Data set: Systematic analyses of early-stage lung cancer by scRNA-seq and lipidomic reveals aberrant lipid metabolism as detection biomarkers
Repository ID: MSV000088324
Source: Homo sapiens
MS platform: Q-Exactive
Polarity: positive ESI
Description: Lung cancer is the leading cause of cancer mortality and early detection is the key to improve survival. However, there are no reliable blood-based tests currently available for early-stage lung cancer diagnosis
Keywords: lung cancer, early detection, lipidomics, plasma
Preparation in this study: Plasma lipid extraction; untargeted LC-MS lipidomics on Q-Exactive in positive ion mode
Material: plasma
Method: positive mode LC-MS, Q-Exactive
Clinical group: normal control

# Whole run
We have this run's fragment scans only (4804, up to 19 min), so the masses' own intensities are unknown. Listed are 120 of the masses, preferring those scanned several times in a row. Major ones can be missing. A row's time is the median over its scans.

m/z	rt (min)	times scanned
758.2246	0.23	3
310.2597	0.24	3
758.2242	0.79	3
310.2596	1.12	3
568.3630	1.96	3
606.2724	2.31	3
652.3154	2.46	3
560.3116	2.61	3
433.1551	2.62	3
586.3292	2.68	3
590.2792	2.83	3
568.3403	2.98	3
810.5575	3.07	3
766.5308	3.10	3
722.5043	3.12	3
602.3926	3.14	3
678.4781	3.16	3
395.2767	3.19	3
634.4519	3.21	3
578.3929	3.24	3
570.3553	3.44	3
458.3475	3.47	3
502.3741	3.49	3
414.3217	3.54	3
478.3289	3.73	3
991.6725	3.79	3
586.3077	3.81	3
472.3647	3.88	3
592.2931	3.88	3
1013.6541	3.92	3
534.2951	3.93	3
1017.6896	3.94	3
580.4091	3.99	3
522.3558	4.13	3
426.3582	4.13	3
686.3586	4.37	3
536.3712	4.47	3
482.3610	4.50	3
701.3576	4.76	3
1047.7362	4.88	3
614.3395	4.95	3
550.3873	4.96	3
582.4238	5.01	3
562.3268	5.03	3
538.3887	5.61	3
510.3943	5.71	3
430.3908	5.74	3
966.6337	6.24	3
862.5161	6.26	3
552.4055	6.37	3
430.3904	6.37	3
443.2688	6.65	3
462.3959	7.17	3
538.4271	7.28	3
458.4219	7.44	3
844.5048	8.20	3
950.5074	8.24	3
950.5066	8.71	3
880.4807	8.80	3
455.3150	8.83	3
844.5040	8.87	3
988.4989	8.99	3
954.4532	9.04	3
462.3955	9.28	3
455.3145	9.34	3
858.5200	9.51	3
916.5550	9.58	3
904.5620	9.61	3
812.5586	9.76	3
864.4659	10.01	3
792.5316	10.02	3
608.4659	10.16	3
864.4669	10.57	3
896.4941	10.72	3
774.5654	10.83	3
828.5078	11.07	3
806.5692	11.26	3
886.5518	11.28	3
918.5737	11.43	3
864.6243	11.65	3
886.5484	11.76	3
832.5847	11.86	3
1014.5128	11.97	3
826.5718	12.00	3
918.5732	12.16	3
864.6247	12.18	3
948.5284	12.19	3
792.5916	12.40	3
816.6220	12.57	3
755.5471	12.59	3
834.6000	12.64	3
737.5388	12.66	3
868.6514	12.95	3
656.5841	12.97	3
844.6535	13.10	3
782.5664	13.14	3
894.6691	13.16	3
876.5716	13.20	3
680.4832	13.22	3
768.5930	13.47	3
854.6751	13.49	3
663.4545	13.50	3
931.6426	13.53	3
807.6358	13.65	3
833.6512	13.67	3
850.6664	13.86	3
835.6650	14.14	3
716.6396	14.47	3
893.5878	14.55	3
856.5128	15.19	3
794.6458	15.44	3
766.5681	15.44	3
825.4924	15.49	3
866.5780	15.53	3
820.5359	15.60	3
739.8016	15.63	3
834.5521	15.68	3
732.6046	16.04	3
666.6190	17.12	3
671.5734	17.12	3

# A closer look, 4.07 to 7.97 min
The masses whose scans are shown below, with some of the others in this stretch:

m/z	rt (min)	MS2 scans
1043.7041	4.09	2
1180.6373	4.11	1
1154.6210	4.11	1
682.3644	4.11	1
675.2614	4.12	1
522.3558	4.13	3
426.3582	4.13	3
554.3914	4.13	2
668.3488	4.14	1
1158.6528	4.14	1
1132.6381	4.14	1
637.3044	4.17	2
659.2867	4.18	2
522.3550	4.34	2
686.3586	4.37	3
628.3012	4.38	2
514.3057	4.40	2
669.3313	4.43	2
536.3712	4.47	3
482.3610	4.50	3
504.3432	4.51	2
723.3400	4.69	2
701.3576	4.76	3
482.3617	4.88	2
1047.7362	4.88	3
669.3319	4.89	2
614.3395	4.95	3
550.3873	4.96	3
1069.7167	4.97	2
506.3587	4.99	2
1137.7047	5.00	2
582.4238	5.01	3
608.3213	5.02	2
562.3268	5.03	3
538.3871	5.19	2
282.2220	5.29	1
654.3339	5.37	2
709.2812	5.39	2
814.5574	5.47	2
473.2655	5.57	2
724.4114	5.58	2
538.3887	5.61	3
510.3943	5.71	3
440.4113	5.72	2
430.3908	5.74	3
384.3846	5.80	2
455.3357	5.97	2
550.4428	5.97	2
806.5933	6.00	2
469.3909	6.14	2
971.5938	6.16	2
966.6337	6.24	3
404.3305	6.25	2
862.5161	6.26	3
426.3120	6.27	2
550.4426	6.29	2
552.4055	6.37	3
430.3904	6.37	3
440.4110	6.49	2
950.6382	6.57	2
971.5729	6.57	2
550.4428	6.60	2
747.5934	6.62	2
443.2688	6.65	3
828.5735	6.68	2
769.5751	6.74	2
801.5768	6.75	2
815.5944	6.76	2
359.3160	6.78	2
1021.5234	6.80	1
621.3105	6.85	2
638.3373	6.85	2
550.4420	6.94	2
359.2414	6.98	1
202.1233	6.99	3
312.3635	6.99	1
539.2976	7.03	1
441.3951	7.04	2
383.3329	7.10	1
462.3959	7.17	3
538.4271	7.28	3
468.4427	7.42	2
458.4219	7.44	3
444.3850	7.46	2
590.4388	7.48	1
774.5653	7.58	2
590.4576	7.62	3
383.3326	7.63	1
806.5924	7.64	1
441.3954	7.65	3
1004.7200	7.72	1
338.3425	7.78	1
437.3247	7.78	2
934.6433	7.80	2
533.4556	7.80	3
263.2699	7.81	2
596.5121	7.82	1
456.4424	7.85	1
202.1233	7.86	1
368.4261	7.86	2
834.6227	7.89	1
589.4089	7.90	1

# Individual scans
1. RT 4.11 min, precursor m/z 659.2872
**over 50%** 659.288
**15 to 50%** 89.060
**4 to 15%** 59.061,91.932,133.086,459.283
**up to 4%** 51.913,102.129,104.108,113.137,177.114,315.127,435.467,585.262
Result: [M+Na]+ of C33H50O8P2; best candidate, uncertain: CC(C)(C)c1ccc(OP2(=O)OCC3(CO2)COP(=O)(Oc2ccc(C(C)(C)C)cc2C(C)(C)C)OC3)c(C(C)(C)C)c1. This ion alone may not settle the call. Estimated probability 0.60.

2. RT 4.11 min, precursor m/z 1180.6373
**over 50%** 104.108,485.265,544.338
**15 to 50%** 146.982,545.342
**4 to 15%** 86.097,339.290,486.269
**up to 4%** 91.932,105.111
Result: Fragments with one fitting formula: 104.108 C5H14NO+, 86.097 C5H12N+. Often a marker: 104.108 (choline); isomers are possible.

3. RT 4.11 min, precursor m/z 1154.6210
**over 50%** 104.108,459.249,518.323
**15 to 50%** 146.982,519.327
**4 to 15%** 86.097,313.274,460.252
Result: Fragments with one fitting formula: 104.108 C5H14NO+, 86.097 C5H12N+. Often a marker: 104.108 (choline); isomers are possible.

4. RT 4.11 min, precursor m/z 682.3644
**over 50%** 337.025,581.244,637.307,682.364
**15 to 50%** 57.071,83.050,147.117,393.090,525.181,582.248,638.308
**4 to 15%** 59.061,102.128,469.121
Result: Losses from the precursor: C2H7N to 637.307. Fragments with one fitting formula: 102.128 C6H16N+, 59.061 C2H7N2+, 57.071 C4H9+.

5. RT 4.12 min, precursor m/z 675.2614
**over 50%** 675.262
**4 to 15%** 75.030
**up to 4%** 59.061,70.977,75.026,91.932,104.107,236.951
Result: Elutes with scan 1, and the two masses fit one molecule, C33H50O8P2, as [M+Na]+ there and [M+K]+ here. That would make the ion C33H50KO8P2+.

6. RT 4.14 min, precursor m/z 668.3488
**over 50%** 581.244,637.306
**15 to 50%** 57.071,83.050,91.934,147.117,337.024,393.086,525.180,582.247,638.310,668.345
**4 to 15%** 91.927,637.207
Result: Losses from the precursor: CH5N to 637.306. Fragments with one fitting formula: 57.071 C4H9+.

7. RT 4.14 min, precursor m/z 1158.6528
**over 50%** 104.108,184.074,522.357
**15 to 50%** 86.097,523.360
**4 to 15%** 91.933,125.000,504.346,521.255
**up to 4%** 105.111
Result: Fragments with one fitting formula: 104.108 C5H14NO+, 86.097 C5H12N+. Often a marker: 104.108 (choline); isomers are possible.

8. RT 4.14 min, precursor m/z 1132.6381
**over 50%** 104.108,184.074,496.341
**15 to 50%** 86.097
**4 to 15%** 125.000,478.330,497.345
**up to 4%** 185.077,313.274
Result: Fragments with one fitting formula: 104.108 C5H14NO+, 86.097 C5H12N+. Often a marker: 104.108 (choline); isomers are possible.

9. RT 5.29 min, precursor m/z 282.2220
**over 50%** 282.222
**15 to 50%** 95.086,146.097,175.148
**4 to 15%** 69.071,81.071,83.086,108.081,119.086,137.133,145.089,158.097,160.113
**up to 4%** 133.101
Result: Tentative composition C20H28N+. Estimated probability 0.76.
Peak formulas, by exact mass:
m/z 282.222 C20H28N+ (precursor)
m/z 175.148 C13H19+
m/z 160.113 C11H14N+
m/z 158.097 C11H12N+
m/z 146.097 C10H12N+
m/z 137.133 C10H17+
m/z 133.101 C10H13+
m/z 119.086 C9H11+
m/z 108.081 C7H10N+
m/z 95.086 C7H11+
m/z 83.086 C6H11+
m/z 81.071 C6H9+
m/z 69.071 C5H9+

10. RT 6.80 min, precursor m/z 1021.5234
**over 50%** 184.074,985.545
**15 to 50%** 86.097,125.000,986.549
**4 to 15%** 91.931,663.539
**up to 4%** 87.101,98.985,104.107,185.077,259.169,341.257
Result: Losses from the precursor: HCl to 985.545. Fragments with one fitting formula: 86.097 C5H12N+.

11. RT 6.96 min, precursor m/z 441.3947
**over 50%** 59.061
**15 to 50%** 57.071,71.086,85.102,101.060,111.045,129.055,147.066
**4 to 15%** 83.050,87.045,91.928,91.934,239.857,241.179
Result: Likely formula C27H52O4 ([M+H]+, ion C27H53O4+). Estimated probability 0.89. Class: Fatty Acyls.
Peak formulas, by exact mass:
m/z 147.066 C6H11O4+
m/z 129.055 C6H9O3+
m/z 111.045 C6H7O2+
m/z 101.060 C5H9O2+
m/z 87.045 C4H7O2+
m/z 85.102 C6H13+
m/z 83.050 C5H7O+
m/z 71.086 C5H11+
m/z 57.071 C4H9+
Possible structures for C27H52O4 [M+H]+ (probability):
CCCCCCCCCCCCCOC(=O)CCCCC(=O)OCCCCCCCC (in silico) (0.14)
something else (0.86)

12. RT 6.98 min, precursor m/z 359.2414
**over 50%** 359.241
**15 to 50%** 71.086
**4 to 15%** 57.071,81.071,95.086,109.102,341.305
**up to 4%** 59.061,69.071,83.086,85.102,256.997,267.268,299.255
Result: Likely formula C17H36O6 ([M+Na]+, ion C17H36NaO6+). Estimated probability 0.87. Class: Organooxygen compounds. This ion alone may not settle the call.
Peak formulas, by exact mass:
m/z 359.241 C17H36NaO6+ (precursor)
m/z 109.102 C8H13+
m/z 95.086 C7H11+
m/z 85.102 C6H13+
m/z 83.086 C6H11+
m/z 81.071 C6H9+
m/z 71.086 C5H11+
m/z 69.071 C5H9+
m/z 57.071 C4H9+

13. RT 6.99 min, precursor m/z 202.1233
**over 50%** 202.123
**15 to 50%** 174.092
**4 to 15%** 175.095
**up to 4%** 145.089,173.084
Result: [M+H]+ of C13H15NO; best candidate, uncertain: 6-ethoxy-2,4-dimethylquinoline, CCOc1ccc2nc(C)cc(C)c2c1. Estimated probability 0.66.
Peak formulas, by exact mass:
m/z 202.123 C13H16NO+ (precursor)
m/z 174.092 C11H12NO+ (C2H4 lost)
Possible structures for C13H15NO [M+H]+ (probability):
6-ethoxy-2,4-dimethylquinoline, CCOc1ccc2nc(C)cc(C)c2c1 (0.66)
something else (0.34)

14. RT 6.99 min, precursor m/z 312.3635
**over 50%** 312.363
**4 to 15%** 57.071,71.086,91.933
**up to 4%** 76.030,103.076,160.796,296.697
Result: Tentative composition C21H46N+. This scan alone may not settle the call.

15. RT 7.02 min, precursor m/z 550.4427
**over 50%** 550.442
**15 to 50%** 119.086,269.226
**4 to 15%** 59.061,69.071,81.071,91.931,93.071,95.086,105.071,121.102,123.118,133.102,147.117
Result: Candidate ion formulas, none certain: C40H56N+ 0.23; C33H60NO5+ 0.08. Fragments with one fitting formula: 123.118 C9H15+, 121.102 C9H13+, 119.086 C9H11+, 105.071 C8H9+, 95.086 C7H11+, 93.071 C7H9+, 81.071 C6H9+, 69.071 C5H9+, 59.061 C2H7N2+.

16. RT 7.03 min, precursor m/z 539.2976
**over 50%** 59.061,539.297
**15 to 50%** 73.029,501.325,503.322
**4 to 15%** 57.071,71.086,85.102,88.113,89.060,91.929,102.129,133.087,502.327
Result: Losses from the precursor: HCl to 503.322. Fragments with one fitting formula: 89.060 C4H9O2+, 88.113 C5H14N+, 85.102 C6H13+, 73.029 C3H5O2+, 71.086 C5H11+, 59.061 C2H7N2+, 57.071 C4H9+.

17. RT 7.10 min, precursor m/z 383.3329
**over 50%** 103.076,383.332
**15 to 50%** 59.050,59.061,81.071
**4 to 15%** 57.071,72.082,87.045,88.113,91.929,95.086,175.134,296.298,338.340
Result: Fragments with one fitting formula: 95.086 C7H11+, 88.113 C5H14N+, 87.045 C4H7O2+, 81.071 C6H9+, 72.082 C4H10N+, 59.061 C2H7N2+, 59.050 C3H7O+, 57.071 C4H9+.

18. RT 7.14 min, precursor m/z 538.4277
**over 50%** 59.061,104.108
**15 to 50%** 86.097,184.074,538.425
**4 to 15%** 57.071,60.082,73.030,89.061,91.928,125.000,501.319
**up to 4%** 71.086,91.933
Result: Tentative composition C28H61NO6P+. This scan alone may not settle the call. Estimated probability 0.78.
Peak formulas, by exact mass:
m/z 538.425 C28H61NO6P+ (precursor)
m/z 125.000 C2H6O4P+
m/z 104.108 C5H14NO+
m/z 86.097 C5H12N+
m/z 73.030 C3H5O2+
m/z 60.082 C3H10N+
m/z 57.071 C4H9+

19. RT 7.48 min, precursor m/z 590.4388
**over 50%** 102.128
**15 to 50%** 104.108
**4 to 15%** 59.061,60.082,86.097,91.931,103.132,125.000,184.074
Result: Candidate ion formulas, none certain: C30H60N3O8+ 0.13. Fragments with one fitting formula: 104.108 C5H14NO+, 102.128 C6H16N+, 86.097 C5H12N+, 60.082 C3H10N+, 59.061 C2H7N2+. Often a marker: 104.108 (choline); isomers are possible.

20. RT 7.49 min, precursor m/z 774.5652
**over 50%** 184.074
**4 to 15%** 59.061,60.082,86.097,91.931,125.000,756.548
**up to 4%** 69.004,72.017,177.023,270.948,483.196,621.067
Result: Likely formula C42H80NO9P ([M+H]+, ion C42H81NO9P+). Estimated probability 0.84. Class: Glycerophospholipids.
Peak formulas, by exact mass:
m/z 125.000 C2H6O4P+
m/z 86.097 C5H12N+
m/z 60.082 C3H10N+

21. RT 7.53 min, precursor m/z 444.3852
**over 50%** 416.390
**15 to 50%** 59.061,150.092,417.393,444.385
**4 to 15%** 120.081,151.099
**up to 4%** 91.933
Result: Candidate ion formulas, none certain: C29H50NO2+ 0.62. The first would be C29H49NO2 as [M+H]+. Under C29H50NO2+: fragment formulas: 416.390 C28H50NO+, 150.092 C9H12NO+, 120.081 C8H10N+. Losses from the precursor: CO to 416.390.

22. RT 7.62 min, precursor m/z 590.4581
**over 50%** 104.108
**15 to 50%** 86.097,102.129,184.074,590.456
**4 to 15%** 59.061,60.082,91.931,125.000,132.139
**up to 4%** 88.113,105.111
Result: Likely the lipid LPC O-24:2 (C32H64NO6P, [M+H]+). Estimated probability 0.80.
Peak formulas, by exact mass:
m/z 590.456 C32H65NO6P+ (precursor)
m/z 132.139 C7H18NO+
m/z 125.000 C2H6O4P+
m/z 104.108 C5H14NO+
m/z 102.129 C6H16N+
m/z 86.097 C5H12N+
m/z 60.082 C3H10N+

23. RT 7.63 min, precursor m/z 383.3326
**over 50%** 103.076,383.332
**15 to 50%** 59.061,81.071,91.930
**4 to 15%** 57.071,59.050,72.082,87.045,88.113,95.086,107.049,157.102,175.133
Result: Fragments with one fitting formula: 157.102 C12H13+, 95.086 C7H11+, 88.113 C5H14N+, 87.045 C4H7O2+, 81.071 C6H9+, 72.082 C4H10N+, 59.061 C2H7N2+, 59.050 C3H7O+, 57.071 C4H9+.

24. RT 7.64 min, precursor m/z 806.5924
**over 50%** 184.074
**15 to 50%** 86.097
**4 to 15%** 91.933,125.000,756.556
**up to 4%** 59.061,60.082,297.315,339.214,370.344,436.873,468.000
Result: Tentatively the lipid PC 35:1;O2 (C43H84NO10P, [M+H]+). Estimated probability 0.57.
Peak formulas, by exact mass:
m/z 756.556 C42H79NO8P+
m/z 125.000 C2H6O4P+
m/z 86.097 C5H12N+

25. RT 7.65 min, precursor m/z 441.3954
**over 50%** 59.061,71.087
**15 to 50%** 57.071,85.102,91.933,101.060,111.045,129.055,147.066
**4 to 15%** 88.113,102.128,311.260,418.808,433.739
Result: Likely formula C27H52O4 ([M+H]+, ion C27H53O4+). Estimated probability 0.89. Class: Fatty Acyls.
Peak formulas, by exact mass:
m/z 311.260 C19H35O3+
m/z 147.066 C6H11O4+
m/z 129.055 C6H9O3+
m/z 111.045 C6H7O2+
m/z 101.060 C5H9O2+
m/z 85.102 C6H13+
m/z 71.087 C5H11+
m/z 57.071 C4H9+
Possible structures for C27H52O4 [M+H]+ (probability):
CCCCCCCCCCCCCOC(=O)CCCCC(=O)OCCCCCCCC (in silico) (0.14)
something else (0.86)

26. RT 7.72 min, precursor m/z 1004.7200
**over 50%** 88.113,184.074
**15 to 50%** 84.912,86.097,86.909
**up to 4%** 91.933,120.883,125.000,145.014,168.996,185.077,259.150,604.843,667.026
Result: Fragments with one fitting formula: 88.113 C5H14N+, 86.097 C5H12N+.

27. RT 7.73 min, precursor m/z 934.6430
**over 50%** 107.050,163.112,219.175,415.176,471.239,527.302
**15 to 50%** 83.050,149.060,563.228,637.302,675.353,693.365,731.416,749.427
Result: Likely CC(C)(C)c1cc(CCC(=O)OCC(CO)(COC(=O)CCc2cc(C(C)(C)C)c(O)c(C(C)(C)C)c2)COC(=O)CCc2cc(C(C)(C)C)c(O)c(C(C)(C)C)c2)cc(C(C)(C)C)c1O (C56H84O10, [M+NH4]+). Estimated probability 0.75.
Peak formulas, by exact mass:
m/z 749.427 C44H61O10+
m/z 693.365 C40H53O10+
m/z 637.302 C36H45O10+
m/z 527.302 C31H43O7+
m/z 415.176 C23H27O7+
m/z 219.175 C15H23O+ from *Cc1cc(C(C)(C)C)c(O)c(C(C)(C)C)c1
m/z 163.112 C11H15O+
m/z 149.060 C9H9O2+
m/z 107.050 C7H7O+ hydroxybenzyl
m/z 83.050 C5H7O+
Possible structures for C56H84O10 [M+NH4]+ (probability):
CC(C)(C)c1cc(CCC(=O)OCC(CO)(COC(=O)CCc2cc(C(C)(C)C)c(O)c(C(C)(C)C)c2)COC(=O)CCc2cc(C(C)(C)C)c(O)c(C(C)(C)C)c2)cc(C(C)(C)C)c1O (0.75)
something else (0.25)

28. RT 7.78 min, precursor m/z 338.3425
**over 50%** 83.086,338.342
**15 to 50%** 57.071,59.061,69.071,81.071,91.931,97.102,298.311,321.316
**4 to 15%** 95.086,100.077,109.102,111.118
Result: Tentatively the lipid FA 22:1 amide (C22H43NO, [M+H]+). Estimated probability 0.64.
Peak formulas, by exact mass:
m/z 338.342 C22H44NO+ (precursor)
m/z 321.316 C22H41O+ (NH3 lost)
m/z 298.311 C19H40NO+ (C3H4 lost)
m/z 111.118 C8H15+
m/z 109.102 C8H13+
m/z 100.077 C5H10NO+
m/z 97.102 C7H13+
m/z 95.086 C7H11+
m/z 83.086 C6H11+
m/z 81.071 C6H9+
m/z 69.071 C5H9+
m/z 57.071 C4H9+

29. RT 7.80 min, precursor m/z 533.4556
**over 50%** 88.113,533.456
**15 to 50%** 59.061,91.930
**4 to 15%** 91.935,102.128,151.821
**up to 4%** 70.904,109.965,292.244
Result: The ion is C32H62NaO4+. This ion alone may not settle the call. Some main peaks are unassigned, so the spectrum may be mixed.

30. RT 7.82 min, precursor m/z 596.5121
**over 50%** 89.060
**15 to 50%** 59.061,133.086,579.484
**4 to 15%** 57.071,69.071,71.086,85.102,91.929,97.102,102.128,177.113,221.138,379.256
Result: Tentatively CCCCCCCCCCCCCCCCCCOCCOCCOCCOCCOCCOCCOCCO or a related isomer (C32H66O8, [M+NH4]+). Estimated probability 0.58. Class: Organooxygen compounds.
Peak formulas, by exact mass:
m/z 579.484 C32H67O8+ (NH3 lost)
m/z 97.102 C7H13+
m/z 85.102 C6H13+
m/z 71.086 C5H11+
m/z 69.071 C5H9+
m/z 57.071 C4H9+

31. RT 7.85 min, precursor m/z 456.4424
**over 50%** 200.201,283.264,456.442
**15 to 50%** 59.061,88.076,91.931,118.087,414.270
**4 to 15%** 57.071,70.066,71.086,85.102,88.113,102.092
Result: Tentative composition C28H58NO3+. Estimated probability 0.89.
Peak formulas, by exact mass:
m/z 456.442 C28H58NO3+ (precursor)
m/z 283.264 C18H35O2+
m/z 200.201 C12H26NO+
m/z 85.102 C6H13+
m/z 71.086 C5H11+
m/z 57.071 C4H9+

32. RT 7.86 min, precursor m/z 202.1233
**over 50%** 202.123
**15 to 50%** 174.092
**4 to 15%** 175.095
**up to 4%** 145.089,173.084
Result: [M+H]+ of C13H15NO; best candidate, uncertain: 6-ethoxy-2,4-dimethylquinoline, CCOc1ccc2nc(C)cc(C)c2c1. Estimated probability 0.67.
Peak formulas, by exact mass:
m/z 202.123 C13H16NO+ (precursor)
m/z 174.092 C11H12NO+ (C2H4 lost)
Possible structures for C13H15NO [M+H]+ (probability):
6-ethoxy-2,4-dimethylquinoline, CCOc1ccc2nc(C)cc(C)c2c1 (0.67)
something else (0.33)

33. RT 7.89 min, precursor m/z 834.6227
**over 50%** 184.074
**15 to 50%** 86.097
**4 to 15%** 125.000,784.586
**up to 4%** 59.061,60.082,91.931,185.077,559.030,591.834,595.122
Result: Tentatively the lipid PC 37:1;O2 (C45H88NO10P, [M+H]+). Estimated probability 0.50.
Peak formulas, by exact mass:
m/z 784.586 C44H83NO8P+
m/z 125.000 C2H6O4P+
m/z 86.097 C5H12N+

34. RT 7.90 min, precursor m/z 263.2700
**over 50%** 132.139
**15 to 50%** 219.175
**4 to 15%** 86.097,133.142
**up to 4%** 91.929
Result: Tentative composition C14H35N2O2+. Estimated probability 0.78.
Peak formulas, by exact mass:
m/z 132.139 C7H18NO+
m/z 86.097 C5H12N+

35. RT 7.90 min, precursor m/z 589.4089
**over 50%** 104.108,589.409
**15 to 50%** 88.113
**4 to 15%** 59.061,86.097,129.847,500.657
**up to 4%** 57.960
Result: Tentative composition C33H58NaO7+. This ion alone may not settle the call.

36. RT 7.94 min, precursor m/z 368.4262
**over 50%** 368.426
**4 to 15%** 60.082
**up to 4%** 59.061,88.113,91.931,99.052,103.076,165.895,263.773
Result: Likely formula C25H54N ([M]+, ion C25H54N+). Estimated probability 0.71. Class: Organonitrogen compounds.
Peak formulas, by exact mass:
m/z 368.426 C25H54N+ (precursor)
m/z 88.113 C5H14N+
m/z 60.082 C3H10N+
Possible structures for C25H54N [M]+ (probability):
docosyl(trimethyl)azanium, CCCCCCCCCCCCCCCCCCCCCC[N+](C)(C)C (0.48)
something else (0.52)

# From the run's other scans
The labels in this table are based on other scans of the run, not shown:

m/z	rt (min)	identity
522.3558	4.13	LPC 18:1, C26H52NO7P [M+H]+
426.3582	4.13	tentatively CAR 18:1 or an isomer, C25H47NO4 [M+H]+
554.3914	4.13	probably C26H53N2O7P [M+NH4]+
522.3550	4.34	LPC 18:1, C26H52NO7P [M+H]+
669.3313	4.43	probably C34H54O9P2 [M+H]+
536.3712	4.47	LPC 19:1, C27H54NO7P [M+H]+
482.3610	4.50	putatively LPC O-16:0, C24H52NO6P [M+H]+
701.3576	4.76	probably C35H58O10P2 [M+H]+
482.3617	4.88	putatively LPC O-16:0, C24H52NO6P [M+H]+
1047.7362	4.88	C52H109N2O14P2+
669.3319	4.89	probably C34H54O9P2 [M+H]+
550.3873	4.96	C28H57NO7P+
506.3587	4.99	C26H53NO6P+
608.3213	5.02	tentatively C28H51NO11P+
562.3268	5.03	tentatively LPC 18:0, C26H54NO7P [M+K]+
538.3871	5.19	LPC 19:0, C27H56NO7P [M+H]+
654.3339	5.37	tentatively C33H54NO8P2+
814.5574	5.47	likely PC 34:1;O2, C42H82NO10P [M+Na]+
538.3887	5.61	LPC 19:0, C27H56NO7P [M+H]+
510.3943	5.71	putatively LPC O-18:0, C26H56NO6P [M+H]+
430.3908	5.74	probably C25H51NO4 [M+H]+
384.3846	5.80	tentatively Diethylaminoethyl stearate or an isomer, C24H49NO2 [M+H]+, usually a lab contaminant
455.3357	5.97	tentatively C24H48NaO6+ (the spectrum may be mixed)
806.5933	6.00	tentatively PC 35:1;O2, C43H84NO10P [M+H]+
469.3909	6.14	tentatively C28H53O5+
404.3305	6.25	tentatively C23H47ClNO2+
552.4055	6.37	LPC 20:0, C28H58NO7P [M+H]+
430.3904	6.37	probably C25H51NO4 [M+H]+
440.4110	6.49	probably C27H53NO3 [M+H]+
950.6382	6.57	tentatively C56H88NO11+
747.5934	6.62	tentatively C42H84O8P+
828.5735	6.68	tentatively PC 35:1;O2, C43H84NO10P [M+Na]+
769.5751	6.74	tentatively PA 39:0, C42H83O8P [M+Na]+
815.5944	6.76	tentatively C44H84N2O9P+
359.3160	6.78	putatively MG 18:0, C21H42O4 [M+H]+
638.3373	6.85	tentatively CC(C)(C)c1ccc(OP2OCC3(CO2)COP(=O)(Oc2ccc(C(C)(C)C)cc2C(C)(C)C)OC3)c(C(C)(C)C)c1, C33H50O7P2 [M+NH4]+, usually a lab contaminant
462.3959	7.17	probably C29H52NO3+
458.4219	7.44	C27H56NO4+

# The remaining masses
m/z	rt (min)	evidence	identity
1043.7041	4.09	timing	probably [2M+H]+ of the molecule that gives 522.3558 (LPC 18:1)
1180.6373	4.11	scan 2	unassigned
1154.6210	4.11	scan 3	unassigned
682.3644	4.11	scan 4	unassigned
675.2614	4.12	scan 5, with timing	probably [M+K]+ of the molecule that gives 659.2867 (C33H50O8P2), usually a lab contaminant
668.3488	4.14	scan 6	unassigned
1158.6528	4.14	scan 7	unassigned
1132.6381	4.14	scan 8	unassigned
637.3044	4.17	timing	probably [M+H]+ of the molecule that gives 659.2867 (C33H50O8P2), usually a lab contaminant
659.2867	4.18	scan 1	tentatively CC(C)(C)c1ccc(OP2(=O)OCC3(CO2)COP(=O)(Oc2ccc(C(C)(C)C)cc2C(C)(C)C)OC3)c(C(C)(C)C)c1, C33H50O8P2 [M+Na]+, usually a lab contaminant
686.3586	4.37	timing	probably [M+NH4]+ of the molecule that gives 669.3313 (C34H54O9P2)
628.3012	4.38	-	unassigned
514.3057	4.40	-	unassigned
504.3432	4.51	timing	probably [M+Na]+ of the molecule that gives 482.3610 (putatively LPC O-16:0)
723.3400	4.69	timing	probably [M+Na]+ of the molecule that gives 701.3576 (C35H58O10P2)
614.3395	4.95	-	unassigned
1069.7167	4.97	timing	probably [2M+Na]+ of the molecule that gives 562.3268 (tentatively LPC 18:0)
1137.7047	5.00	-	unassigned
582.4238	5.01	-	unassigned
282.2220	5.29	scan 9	tentatively C20H28N+
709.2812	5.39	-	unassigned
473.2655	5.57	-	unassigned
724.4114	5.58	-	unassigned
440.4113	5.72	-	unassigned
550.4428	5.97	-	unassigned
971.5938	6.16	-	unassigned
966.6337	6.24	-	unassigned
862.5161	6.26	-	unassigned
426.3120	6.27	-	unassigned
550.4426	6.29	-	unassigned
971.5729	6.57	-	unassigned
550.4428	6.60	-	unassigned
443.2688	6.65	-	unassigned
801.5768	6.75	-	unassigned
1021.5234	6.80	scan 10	unassigned
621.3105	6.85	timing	probably [M+H]+ of the molecule that gives 638.3373 (C33H50O7P2), usually a lab contaminant
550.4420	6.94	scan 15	unassigned
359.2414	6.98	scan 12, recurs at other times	probably C17H36O6 [M+Na]+ (perhaps background, or a peak's tail)
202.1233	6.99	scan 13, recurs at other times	tentatively 6-ethoxy-2,4-dimethylquinoline, C13H15NO [M+H]+ (perhaps background, or a peak's tail)
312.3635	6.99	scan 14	tentatively C21H46N+
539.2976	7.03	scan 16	unassigned
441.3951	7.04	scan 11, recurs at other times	probably C27H52O4 [M+H]+ (perhaps background, or a peak's tail)
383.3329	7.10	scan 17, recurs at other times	unassigned (perhaps background, or a peak's tail)
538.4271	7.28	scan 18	tentatively C28H61NO6P+
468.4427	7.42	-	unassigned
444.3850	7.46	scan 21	unassigned
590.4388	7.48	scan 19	unassigned
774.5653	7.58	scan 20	probably C42H80NO9P [M+H]+
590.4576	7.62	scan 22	likely LPC O-24:2, C32H64NO6P [M+H]+
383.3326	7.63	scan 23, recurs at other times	unassigned (perhaps background, or a peak's tail)
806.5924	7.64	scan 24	tentatively PC 35:1;O2, C43H84NO10P [M+H]+
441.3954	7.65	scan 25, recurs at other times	probably C27H52O4 [M+H]+ (perhaps background, or a peak's tail)
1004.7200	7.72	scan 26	unassigned
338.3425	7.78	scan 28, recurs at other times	tentatively FA 22:1 amide, C22H43NO [M+H]+, usually a lab contaminant (perhaps background, or a peak's tail)
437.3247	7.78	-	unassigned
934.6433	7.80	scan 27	likely CC(C)(C)c1cc(CCC(=O)OCC(CO)(COC(=O)CCc2cc(C(C)(C)C)c(O)c(C(C)(C)C)c2)COC(=O)CCc2cc(C(C)(C)C)c(O)c(C(C)(C)C)c2)cc(C(C)(C)C)c1O, C56H84O10 [M+NH4]+, usually a lab contaminant
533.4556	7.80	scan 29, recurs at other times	probably C32H62NaO4+ (the spectrum may be mixed) (perhaps background, or a peak's tail)
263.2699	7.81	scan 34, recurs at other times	tentatively C14H35N2O2+ (perhaps background, or a peak's tail)
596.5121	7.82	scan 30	tentatively CCCCCCCCCCCCCCCCCCOCCOCCOCCOCCOCCOCCOCCO or an isomer, C32H66O8 [M+NH4]+, usually a lab contaminant
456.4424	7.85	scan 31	tentatively C28H58NO3+
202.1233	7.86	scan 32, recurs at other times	tentatively 6-ethoxy-2,4-dimethylquinoline, C13H15NO [M+H]+ (perhaps background, or a peak's tail)
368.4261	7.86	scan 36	probably C25H54N [M]+
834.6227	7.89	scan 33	tentatively PC 37:1;O2, C45H88NO10P [M+H]+
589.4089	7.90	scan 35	tentatively C33H58NaO7+

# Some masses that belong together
- At 4.13 min, 2 masses probably come from one molecule, LPC 18:1 (C26H52NO7P): 522.3558 [M+H]+ and 1043.7041 [2M+H]+.
- At 4.18 min, 3 masses probably come from one molecule, tentatively CC(C)(C)c1ccc(OP2(=O)OCC3(CO2)COP(=O)(Oc2ccc(C(C)(C)C)cc2C(C)(C)C)OC3)c(C(C)(C)C)c1 (C33H50O8P2), usually a lab contaminant: 659.2867 [M+Na]+, 637.3044 [M+H]+ and 675.2614 [M+K]+.
- At 4.43 min, 2 masses probably come from one molecule, C34H54O9P2: 669.3313 [M+H]+ and 686.3586 [M+NH4]+.
- At 4.50 min, 2 masses probably come from one molecule, putatively LPC O-16:0 (C24H52NO6P): 482.3610 [M+H]+ and 504.3432 [M+Na]+.
- At 4.76 min, 2 masses probably come from one molecule, C35H58O10P2: 701.3576 [M+H]+ and 723.3400 [M+Na]+.
- At 5.03 min, 2 masses probably come from one molecule, tentatively LPC 18:0 (C26H54NO7P): 562.3268 [M+K]+ and 1069.7167 [2M+Na]+.
- At 6.85 min, 2 masses probably come from one molecule, tentatively CC(C)(C)c1ccc(OP2OCC3(CO2)COP(=O)(Oc2ccc(C(C)(C)C)cc2C(C)(C)C)OC3)c(C(C)(C)C)c1 (C33H50O7P2), usually a lab contaminant: 638.3373 [M+NH4]+ and 621.3105 [M+H]+.